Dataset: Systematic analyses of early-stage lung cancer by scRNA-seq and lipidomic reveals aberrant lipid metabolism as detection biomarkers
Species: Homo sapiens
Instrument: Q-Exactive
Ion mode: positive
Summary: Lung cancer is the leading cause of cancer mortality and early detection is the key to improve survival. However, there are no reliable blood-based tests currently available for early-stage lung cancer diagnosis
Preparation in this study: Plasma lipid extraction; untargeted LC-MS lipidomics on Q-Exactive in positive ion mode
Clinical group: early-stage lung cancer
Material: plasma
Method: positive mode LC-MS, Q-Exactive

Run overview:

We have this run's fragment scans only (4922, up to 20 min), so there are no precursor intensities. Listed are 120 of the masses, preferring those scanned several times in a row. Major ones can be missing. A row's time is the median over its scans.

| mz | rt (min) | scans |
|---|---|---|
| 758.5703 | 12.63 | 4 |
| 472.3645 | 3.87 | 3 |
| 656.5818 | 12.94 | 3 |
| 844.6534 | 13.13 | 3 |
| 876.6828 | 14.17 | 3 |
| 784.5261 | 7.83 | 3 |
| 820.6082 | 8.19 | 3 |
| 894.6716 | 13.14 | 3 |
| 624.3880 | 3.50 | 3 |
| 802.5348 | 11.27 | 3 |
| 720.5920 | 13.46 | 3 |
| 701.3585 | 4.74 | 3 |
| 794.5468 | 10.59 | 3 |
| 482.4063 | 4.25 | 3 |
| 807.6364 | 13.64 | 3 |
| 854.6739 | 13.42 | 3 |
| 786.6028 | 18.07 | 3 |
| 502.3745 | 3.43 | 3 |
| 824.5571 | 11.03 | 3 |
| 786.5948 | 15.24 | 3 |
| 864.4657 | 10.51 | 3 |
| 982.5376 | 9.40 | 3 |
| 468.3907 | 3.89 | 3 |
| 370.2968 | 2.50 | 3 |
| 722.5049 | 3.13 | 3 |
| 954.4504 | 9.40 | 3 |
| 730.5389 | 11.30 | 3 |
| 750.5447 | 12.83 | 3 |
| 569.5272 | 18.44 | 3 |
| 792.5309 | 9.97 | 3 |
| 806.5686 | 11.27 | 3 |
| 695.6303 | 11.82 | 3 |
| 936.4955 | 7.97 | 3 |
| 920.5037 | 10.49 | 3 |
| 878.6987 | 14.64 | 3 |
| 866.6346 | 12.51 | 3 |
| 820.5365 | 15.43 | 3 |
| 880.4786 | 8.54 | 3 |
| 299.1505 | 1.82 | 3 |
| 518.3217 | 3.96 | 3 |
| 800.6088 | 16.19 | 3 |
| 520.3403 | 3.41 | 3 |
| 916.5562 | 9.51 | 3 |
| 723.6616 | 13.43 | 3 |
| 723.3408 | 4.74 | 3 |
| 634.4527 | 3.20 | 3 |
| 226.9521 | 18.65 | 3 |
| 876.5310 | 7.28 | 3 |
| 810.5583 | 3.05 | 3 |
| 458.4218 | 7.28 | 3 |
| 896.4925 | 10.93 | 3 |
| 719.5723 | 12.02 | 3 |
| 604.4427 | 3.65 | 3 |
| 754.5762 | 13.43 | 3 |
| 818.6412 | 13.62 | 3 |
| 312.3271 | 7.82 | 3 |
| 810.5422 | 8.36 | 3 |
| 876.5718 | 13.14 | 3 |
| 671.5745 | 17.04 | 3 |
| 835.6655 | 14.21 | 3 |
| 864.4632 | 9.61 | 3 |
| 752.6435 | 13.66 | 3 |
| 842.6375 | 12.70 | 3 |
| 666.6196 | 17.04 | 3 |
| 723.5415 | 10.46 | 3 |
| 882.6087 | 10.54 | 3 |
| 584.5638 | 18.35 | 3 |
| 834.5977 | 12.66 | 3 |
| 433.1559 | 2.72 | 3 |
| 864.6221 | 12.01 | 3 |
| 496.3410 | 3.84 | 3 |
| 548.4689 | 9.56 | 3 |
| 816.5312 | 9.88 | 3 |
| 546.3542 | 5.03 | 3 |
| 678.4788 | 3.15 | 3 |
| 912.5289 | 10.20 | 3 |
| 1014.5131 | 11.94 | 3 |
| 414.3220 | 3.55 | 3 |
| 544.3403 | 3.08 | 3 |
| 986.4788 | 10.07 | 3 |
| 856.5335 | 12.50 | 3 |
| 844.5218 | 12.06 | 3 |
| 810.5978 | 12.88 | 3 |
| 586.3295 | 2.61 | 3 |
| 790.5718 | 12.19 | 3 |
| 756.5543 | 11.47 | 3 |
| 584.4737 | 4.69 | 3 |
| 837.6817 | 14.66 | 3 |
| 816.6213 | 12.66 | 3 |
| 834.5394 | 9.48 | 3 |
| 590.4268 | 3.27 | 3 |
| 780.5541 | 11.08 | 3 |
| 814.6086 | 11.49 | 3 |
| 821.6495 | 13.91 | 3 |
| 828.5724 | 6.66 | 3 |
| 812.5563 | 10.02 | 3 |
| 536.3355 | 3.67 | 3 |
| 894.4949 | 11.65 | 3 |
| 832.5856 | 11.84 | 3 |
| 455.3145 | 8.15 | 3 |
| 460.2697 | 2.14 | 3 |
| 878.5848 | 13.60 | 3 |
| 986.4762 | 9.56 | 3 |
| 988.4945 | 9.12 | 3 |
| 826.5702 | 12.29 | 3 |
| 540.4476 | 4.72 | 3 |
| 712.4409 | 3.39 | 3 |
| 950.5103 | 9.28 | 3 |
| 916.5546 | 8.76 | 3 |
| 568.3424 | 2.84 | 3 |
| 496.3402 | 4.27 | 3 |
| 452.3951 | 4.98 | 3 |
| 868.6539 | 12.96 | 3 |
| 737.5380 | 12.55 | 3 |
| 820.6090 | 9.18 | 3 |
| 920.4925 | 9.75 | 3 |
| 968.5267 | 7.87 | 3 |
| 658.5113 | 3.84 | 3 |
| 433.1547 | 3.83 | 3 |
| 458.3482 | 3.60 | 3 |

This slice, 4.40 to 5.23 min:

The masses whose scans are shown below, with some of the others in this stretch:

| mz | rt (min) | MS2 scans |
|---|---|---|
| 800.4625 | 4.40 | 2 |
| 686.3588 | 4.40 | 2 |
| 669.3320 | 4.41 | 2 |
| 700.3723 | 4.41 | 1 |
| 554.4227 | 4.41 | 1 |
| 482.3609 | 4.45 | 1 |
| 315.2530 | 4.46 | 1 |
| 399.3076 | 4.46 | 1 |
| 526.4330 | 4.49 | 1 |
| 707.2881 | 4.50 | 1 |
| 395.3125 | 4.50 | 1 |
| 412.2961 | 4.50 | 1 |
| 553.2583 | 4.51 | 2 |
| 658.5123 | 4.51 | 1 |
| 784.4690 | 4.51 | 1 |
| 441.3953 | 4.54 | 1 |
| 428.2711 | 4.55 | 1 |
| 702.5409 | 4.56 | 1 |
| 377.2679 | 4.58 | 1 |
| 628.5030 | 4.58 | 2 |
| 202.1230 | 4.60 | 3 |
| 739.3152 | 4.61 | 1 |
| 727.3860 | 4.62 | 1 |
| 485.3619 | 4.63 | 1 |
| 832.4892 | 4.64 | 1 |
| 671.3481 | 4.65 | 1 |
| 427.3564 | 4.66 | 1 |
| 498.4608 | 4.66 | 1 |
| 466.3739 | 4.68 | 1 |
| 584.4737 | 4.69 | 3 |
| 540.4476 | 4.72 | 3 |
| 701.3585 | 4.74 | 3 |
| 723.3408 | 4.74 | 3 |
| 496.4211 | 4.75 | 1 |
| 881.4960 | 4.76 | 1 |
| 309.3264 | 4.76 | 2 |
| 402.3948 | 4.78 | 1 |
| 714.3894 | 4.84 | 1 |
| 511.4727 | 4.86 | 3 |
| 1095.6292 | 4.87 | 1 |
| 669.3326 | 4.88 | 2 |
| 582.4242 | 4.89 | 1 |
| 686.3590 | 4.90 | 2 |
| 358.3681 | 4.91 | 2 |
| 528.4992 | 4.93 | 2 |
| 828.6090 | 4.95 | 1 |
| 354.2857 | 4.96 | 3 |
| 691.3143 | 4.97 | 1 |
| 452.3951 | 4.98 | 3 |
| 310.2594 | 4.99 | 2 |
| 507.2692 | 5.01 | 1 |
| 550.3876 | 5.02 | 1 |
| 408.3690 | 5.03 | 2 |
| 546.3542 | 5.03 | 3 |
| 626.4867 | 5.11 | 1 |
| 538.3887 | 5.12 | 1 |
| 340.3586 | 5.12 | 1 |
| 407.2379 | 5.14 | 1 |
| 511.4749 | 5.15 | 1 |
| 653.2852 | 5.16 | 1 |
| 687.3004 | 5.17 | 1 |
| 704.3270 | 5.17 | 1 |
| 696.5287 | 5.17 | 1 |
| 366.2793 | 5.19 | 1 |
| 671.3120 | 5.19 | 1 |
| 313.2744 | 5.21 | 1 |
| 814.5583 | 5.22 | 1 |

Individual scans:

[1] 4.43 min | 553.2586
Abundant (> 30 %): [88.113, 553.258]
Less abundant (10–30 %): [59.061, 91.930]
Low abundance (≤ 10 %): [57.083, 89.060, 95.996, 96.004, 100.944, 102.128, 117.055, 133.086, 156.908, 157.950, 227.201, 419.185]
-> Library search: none. No formula scored well. Small ions: 117.055 C5H9O3+, 102.128 C6H16N+, 89.060 C4H9O2+, 88.113 C5H14N+, 59.061 C2H7N2+.

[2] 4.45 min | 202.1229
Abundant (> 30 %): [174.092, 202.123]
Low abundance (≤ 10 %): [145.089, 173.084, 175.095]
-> [M+H]+ of C13H15NO; best candidate, uncertain: 6-ethoxy-2,4-dimethylquinoline, CCOc1ccc2nc(C)cc(C)c2c1. Likely class: Quinolines and derivatives.
Chance of each structure for C13H15NO [M+H]+: 6-ethoxy-2,4-dimethylquinoline, CCOc1ccc2nc(C)cc(C)c2c1, p=0.67; not listed, p=0.33
Fragment ions: 174.092 = C11H12NO+ loss of C2H4; 202.123 = C13H16NO+ precursor

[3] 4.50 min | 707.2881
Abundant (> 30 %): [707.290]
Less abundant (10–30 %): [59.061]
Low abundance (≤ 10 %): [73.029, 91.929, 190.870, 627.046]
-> Best ion formula, uncertain: C34H54KO9P2+. Another ion of the same compound would help confirm this.

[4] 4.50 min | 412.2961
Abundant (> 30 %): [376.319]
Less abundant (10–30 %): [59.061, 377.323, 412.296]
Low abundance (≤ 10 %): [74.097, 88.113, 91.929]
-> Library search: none. No formula scored well. Mass differences fit HCl to 376.319. Small ions: 59.061 C2H7N2+.

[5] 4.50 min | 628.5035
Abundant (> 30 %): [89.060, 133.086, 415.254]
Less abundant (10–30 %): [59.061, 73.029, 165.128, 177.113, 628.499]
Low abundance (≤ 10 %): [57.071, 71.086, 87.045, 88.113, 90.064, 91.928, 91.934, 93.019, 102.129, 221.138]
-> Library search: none. No formula scored well. Small ions: 89.060 C4H9O2+, 73.029 C3H5O2+, 71.086 C5H11+, 59.061 C2H7N2+.

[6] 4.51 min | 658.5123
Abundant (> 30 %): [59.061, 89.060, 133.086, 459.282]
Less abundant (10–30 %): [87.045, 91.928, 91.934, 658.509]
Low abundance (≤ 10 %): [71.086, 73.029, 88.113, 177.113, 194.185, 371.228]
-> Best ion formula, uncertain: C33H72NO11+.
Chance of each structure for C33H68O11 [M+NH4]+: C13-Alcohol-10-ethoxylate, CCCCCCCCCCCCCOCCOCCOCCOCCOCCOCCOCCOCCOCCOCCO, p=0.22; CCCCCCCCCCCC(C)OCCOCCOCCOCCOCCOCCOCCOCCOCCOCCO, p=0.16; not listed, p=0.62
Fragment ions: 71.086 = C5H11+; 73.029 = C3H5O2+; 87.045 = C4H7O2+; 89.060 = C4H9O2+; 133.086 = C6H13O3+; 177.113 = C8H17O4+; 371.228 = C16H35O9+; 459.282 = C20H43O11+ loss of C13H29N; 658.509 = C33H72NO11+ precursor

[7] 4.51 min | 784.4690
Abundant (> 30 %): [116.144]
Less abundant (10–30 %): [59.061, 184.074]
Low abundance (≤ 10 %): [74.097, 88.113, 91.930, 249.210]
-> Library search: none. No formula scored well. Small ions: 116.144 C7H18N+, 59.061 C2H7N2+.

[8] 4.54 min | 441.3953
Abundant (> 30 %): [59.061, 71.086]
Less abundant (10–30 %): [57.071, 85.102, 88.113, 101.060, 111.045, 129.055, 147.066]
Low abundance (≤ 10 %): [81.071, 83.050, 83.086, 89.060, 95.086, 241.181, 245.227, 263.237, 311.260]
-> Ion C27H53O4+, likely [M+H]+ of C27H52O4; structure open.
Chance of each structure for C27H52O4 [M+H]+: CCCCCCCCCCCCCOC(=O)CCCCC(=O)OCCCCCCCC (in silico), p=0.14; not listed, p=0.86
Fragment ions: 57.071 = C4H9+; 71.086 = C5H11+; 83.050 = C5H7O+; 83.086 = C6H11+; 85.102 = C6H13+; 95.086 = C7H11+; 101.060 = C5H9O2+; 111.045 = C6H7O2+; 129.055 = C6H9O3+; 147.066 = C6H11O4+; 311.260 = C19H35O3+ loss of C8H18O

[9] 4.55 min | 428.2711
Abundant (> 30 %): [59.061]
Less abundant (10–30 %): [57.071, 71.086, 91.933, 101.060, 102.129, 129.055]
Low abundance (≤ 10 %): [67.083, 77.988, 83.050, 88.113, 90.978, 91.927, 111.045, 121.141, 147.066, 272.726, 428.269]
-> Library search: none. No formula scored well. Small ions: 102.129 C6H16N+, 88.113 C5H14N+, 71.086 C5H11+, 59.061 C2H7N2+, 57.071 C4H9+.

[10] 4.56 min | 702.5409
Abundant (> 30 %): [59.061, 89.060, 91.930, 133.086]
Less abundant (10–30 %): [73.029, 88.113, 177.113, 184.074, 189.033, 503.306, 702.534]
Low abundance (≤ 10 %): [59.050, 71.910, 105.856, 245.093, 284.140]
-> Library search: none. No formula scored well. Small ions: 89.060 C4H9O2+, 88.113 C5H14N+, 73.029 C3H5O2+, 59.061 C2H7N2+, 59.050 C3H7O+.

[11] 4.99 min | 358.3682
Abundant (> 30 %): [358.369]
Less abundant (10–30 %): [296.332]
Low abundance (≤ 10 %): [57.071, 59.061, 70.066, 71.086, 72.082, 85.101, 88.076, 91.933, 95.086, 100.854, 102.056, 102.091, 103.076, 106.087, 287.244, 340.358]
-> Composition C22H48NO2+; not identified further.
Fragment ions: 57.071 = C4H9+; 71.086 = C5H11+; 85.101 = C6H13+; 95.086 = C7H11+; 103.076 = C5H11O2+; 296.332 = C20H42N+ loss of C2H6O2; 340.358 = C22H46NO+ loss of H2O; 358.369 = C22H48NO2+ precursor

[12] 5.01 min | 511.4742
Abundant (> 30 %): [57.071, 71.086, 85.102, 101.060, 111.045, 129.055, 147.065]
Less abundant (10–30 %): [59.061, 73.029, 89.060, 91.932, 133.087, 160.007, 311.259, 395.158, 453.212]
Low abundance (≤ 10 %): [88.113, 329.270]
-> Composition C32H63O4+; not identified further.
Fragment ions: 57.071 = C4H9+; 71.086 = C5H11+; 73.029 = C3H5O2+; 85.102 = C6H13+; 101.060 = C5H9O2+; 111.045 = C6H7O2+; 129.055 = C6H9O3+; 147.065 = C6H11O4+; 311.259 = C19H35O3+; 329.270 = C19H37O4+ loss of C13H26

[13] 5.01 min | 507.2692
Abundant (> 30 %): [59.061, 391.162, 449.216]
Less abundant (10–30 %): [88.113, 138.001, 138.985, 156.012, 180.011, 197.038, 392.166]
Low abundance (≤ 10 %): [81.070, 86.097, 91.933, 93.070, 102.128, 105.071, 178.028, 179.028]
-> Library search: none. No formula scored well. Small ions: 102.128 C6H16N+, 88.113 C5H14N+, 86.097 C5H12N+, 59.061 C2H7N2+.

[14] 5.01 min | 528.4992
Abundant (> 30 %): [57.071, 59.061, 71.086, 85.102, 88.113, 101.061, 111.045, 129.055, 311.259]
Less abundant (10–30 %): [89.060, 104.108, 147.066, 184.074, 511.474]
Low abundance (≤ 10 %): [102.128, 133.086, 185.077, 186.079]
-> Composition C32H66NO4+; not identified further.
Fragment ions: 57.071 = C4H9+; 71.086 = C5H11+; 85.102 = C6H13+; 101.061 = C5H9O2+; 111.045 = C6H7O2+; 129.055 = C6H9O3+; 147.066 = C6H11O4+; 511.474 = C32H63O4+ loss of NH3

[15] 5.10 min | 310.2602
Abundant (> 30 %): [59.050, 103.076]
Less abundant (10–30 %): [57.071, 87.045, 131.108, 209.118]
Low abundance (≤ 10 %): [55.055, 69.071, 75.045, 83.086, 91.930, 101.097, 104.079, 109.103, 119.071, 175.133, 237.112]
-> Ion C15H36NO5+, likely [M+NH4]+ of C15H32O5; structure open.
Chance of each structure for C15H32O5 [M+NH4]+: CCCCOCCOCCOCOCCOCCCC (in silico), p=0.19; not listed, p=0.81
Fragment ions: 57.071 = C4H9+; 59.050 = C3H7O+; 87.045 = C4H7O2+; 103.076 = C5H11O2+; 131.108 = C7H15O2+

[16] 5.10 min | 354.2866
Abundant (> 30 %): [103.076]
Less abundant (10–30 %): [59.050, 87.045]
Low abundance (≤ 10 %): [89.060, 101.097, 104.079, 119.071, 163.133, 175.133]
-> Ion C17H40NO6+, likely [M+NH4]+ of C17H36O6; structure open.
Chance of each structure for C17H36O6 [M+NH4]+: CCCCOCCOCCOCOCCOCCOCCCC, p=0.42; not listed, p=0.58
Fragment ions: 59.050 = C3H7O+; 87.045 = C4H7O2+; 103.076 = C5H11O2+; 175.133 = C9H19O3+

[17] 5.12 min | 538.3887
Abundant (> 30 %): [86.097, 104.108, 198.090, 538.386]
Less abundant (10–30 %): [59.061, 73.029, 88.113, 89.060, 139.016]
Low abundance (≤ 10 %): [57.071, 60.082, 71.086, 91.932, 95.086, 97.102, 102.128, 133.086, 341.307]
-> Ion C27H57NO7P+, likely [M+H]+ of C27H56NO7P; structure open.
Chance of each structure: CCCCCCCCCCCCCCCCOCC(COP(=O)(OC)OCC[N+](C)(C)C)OC(C)=O as [M]+, p=0.12; CCCCCCCCCCCCCCCCCC(=O)OCC(O)COP(=O)([O-])OCCC[N+](C)(C)C as [M+H]+, p=0.05; CCCCCCCCCCCCCCCCCC(=O)OCC(COP(=O)(O)OCC[N+](C)(C)C)OC as [M+H]+, p=0.03; not listed, p=0.80
Fragment ions: 57.071 = C4H9+; 73.029 = C3H5O2+; 86.097 = C5H12N+; 88.113 = C5H14N+; 95.086 = C7H11+; 104.108 = C5H14NO+; 139.016 = C3H8O4P+; 198.090 = C6H17NO4P+; 341.307 = C21H41O3+ loss of C6H16NO4P; 538.386 = C27H57NO7P+ precursor

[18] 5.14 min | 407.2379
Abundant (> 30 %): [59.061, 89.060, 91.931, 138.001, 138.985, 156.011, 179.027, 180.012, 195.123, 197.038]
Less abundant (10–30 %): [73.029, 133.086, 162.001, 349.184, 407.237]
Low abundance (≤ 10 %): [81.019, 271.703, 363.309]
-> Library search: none. No formula scored well. Small ions: 89.060 C4H9O2+, 73.029 C3H5O2+, 59.061 C2H7N2+.

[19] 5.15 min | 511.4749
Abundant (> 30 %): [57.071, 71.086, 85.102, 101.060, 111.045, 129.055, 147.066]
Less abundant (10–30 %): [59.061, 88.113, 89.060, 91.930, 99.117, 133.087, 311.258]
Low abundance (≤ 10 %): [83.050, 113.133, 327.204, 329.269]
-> Composition C32H63O4+; not identified further.
Fragment ions: 57.071 = C4H9+; 71.086 = C5H11+; 83.050 = C5H7O+; 85.102 = C6H13+; 99.117 = C7H15+; 101.060 = C5H9O2+; 111.045 = C6H7O2+; 113.133 = C8H17+; 129.055 = C6H9O3+; 147.066 = C6H11O4+; 311.258 = C19H35O3+; 329.269 = C19H37O4+ loss of C13H26

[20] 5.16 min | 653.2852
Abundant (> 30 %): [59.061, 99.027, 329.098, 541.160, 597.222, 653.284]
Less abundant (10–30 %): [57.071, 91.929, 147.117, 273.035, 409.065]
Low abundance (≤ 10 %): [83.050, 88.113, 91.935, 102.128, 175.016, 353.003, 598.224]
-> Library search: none. Candidate ion formulas, none certain: C36H40F3N2O6+, score 0.45. Mass differences fit C4H8 to 597.222. Small ions: 102.128 C6H16N+, 88.113 C5H14N+, 59.061 C2H7N2+, 57.071 C4H9+.

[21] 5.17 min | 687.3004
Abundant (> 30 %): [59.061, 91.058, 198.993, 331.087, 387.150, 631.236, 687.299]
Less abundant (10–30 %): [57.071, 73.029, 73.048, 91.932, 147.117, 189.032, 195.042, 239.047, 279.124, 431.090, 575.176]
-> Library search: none. No formula scored well. Small ions: 147.117 C11H15+, 73.029 C3H5O2+, 59.061 C2H7N2+, 57.071 C4H9+.

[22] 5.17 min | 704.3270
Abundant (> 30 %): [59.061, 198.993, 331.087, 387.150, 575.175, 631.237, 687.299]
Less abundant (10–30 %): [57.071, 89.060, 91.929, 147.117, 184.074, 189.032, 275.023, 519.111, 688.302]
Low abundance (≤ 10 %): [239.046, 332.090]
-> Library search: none. Candidate ion formulas, none certain: C38H44F2N5O6+, score 0.84. Under C38H44F2N5O6+: assigned ions: 687.299 C38H41F2N4O6+, 631.237 C34H33F2N4O6+, 575.175 C30H25F2N4O6+, 519.111 C26H17F2N4O6+, 147.117 C11H15+, 59.061 C2H7N2+, 57.071 C4H9+. Mass differences fit NH3 to 687.299.

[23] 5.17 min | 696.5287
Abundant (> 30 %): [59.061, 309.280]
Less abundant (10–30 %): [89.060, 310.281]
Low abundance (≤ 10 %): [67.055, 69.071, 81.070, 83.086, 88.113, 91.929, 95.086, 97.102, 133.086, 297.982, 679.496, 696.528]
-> [M+NH4]+ of C36H70O11; a weak lead is CCCCCCCCC=CCCCCCCCC(=O)OCCOCCOCCOCCOCCOCCOCCOCCOCCO or something close to it. Likely class: Fatty Acyls.
Fragment ions: 89.060 = C4H9O2+; 133.086 = C6H13O3+; 309.280 = C20H37O2+; 696.528 = C36H74NO11+ precursor

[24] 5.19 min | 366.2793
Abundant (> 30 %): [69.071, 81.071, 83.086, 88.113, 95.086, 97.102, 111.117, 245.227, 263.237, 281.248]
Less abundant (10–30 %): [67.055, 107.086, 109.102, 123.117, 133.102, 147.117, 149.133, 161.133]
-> Best ion formula, uncertain: C19H41ClNO3+. Another ion of the same compound would help confirm this.
Fragment ions: 67.055 = C5H7+; 69.071 = C5H9+; 81.071 = C6H9+; 83.086 = C6H11+; 95.086 = C7H11+; 97.102 = C7H13+; 107.086 = C8H11+; 109.102 = C8H13+; 111.117 = C8H15+; 123.117 = C9H15+; 133.102 = C10H13+; 147.117 = C11H15+; 149.133 = C11H17+; 161.133 = C12H17+

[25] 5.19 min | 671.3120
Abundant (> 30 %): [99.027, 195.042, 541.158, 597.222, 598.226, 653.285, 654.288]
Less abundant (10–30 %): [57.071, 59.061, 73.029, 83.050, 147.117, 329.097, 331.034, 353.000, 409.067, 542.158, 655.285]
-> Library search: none. Candidate ion formulas, none certain: C34H47N4O8S+, score 0.18. Mass differences fit NH3 to 654.288. Small ions: 73.029 C3H5O2+, 59.061 C2H7N2+, 57.071 C4H9+.

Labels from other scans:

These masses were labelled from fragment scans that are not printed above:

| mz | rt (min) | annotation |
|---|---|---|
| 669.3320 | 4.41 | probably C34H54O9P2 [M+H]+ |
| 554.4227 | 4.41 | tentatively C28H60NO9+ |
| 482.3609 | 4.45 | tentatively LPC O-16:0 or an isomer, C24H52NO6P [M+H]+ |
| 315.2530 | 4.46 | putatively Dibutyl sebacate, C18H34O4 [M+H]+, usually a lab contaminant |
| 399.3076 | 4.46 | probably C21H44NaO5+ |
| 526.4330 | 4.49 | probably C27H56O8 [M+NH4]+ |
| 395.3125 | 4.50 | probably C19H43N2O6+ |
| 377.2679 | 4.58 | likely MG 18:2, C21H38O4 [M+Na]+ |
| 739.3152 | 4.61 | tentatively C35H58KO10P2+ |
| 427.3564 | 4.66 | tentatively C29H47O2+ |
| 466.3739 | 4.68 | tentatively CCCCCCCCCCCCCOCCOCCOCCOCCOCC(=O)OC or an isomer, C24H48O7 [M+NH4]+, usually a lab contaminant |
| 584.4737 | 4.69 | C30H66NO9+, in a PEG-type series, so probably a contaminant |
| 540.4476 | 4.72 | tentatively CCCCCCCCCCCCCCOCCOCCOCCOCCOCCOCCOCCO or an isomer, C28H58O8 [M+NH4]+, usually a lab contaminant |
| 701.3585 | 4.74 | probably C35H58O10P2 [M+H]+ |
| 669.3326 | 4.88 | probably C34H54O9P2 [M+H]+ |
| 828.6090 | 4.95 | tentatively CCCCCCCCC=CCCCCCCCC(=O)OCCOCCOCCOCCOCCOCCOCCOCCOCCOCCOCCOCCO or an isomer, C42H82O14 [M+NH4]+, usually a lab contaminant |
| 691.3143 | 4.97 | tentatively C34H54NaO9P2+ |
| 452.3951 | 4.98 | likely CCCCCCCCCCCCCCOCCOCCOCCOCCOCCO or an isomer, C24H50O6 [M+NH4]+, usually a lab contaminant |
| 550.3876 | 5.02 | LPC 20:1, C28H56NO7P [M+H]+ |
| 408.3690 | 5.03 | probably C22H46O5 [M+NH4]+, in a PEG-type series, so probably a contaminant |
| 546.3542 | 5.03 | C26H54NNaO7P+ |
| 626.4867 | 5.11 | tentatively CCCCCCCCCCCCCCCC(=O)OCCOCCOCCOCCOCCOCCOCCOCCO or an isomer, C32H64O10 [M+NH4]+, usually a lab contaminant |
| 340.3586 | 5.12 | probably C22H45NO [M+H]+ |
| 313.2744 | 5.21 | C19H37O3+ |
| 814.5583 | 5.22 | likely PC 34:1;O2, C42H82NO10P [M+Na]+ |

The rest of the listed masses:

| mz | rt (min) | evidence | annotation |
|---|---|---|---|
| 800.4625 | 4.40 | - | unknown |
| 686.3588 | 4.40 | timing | probably [M+NH4]+ of the molecule that gives 669.3320 (C34H54O9P2) |
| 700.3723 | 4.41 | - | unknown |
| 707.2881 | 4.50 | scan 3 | tentatively C34H54KO9P2+ |
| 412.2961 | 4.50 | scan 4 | unknown |
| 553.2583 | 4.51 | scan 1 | unknown |
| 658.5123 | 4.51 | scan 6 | tentatively C33H72NO11+ |
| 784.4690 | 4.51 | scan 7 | unknown |
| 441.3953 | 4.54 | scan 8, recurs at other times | probably C27H52O4 [M+H]+ (perhaps background, or a peak's tail) |
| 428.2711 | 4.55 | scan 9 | unknown |
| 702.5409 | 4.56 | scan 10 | unknown |
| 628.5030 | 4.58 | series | probably an ethoxylated polymer, in a series 44.026 Da apart in neutral mass |
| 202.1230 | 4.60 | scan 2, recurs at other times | tentatively 6-ethoxy-2,4-dimethylquinoline, C13H15NO [M+H]+ (perhaps background, or a peak's tail) |
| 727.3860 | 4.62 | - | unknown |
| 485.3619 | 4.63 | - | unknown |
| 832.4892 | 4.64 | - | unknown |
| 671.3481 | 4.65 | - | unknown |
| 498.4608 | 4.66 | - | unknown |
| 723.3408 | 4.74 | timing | probably [M+Na]+ of the molecule that gives 701.3585 (C35H58O10P2) |
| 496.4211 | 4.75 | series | probably an ethoxylated polymer, in a series 44.026 Da apart in neutral mass |
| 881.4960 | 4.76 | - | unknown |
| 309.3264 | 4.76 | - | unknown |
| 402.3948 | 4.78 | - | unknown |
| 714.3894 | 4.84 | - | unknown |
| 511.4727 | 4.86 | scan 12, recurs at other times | C32H63O4+ (perhaps background, or a peak's tail) |
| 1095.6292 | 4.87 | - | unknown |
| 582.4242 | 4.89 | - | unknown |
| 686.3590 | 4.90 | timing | probably [M+NH4]+ of the molecule that gives 669.3326 (C34H54O9P2) |
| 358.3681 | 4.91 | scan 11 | C22H48NO2+ |
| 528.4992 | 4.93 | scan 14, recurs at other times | C32H66NO4+ (perhaps background, or a peak's tail) |
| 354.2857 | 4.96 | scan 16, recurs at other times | probably C17H36O6 [M+NH4]+ (perhaps background, or a peak's tail) |
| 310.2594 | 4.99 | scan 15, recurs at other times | probably C15H32O5 [M+NH4]+ (perhaps background, or a peak's tail) |
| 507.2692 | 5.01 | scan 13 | unknown |
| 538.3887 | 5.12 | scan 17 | probably C27H56NO7P [M+H]+ |
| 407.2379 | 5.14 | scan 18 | unknown |
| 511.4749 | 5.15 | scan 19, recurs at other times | C32H63O4+ (perhaps background, or a peak's tail) |
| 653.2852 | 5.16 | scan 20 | unknown |
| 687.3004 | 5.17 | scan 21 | unknown |
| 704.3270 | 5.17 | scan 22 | unknown |
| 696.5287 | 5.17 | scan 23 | tentatively CCCCCCCCC=CCCCCCCCC(=O)OCCOCCOCCOCCOCCOCCOCCOCCOCCO or an isomer, C36H70O11 [M+NH4]+, usually a lab contaminant |
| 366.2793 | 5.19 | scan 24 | tentatively C19H41ClNO3+ |
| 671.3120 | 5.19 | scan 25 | unknown |

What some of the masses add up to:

- At 4.41 min, 2 masses probably come from one molecule, C34H54O9P2: 669.3320 [M+H]+ and 686.3588 [M+NH4]+.
- At 4.74 min, 2 masses probably come from one molecule, C35H58O10P2: 701.3585 [M+H]+ and 723.3408 [M+Na]+.
- At 4.88 min, 2 masses probably come from one molecule, C34H54O9P2: 669.3326 [M+H]+ and 686.3590 [M+NH4]+.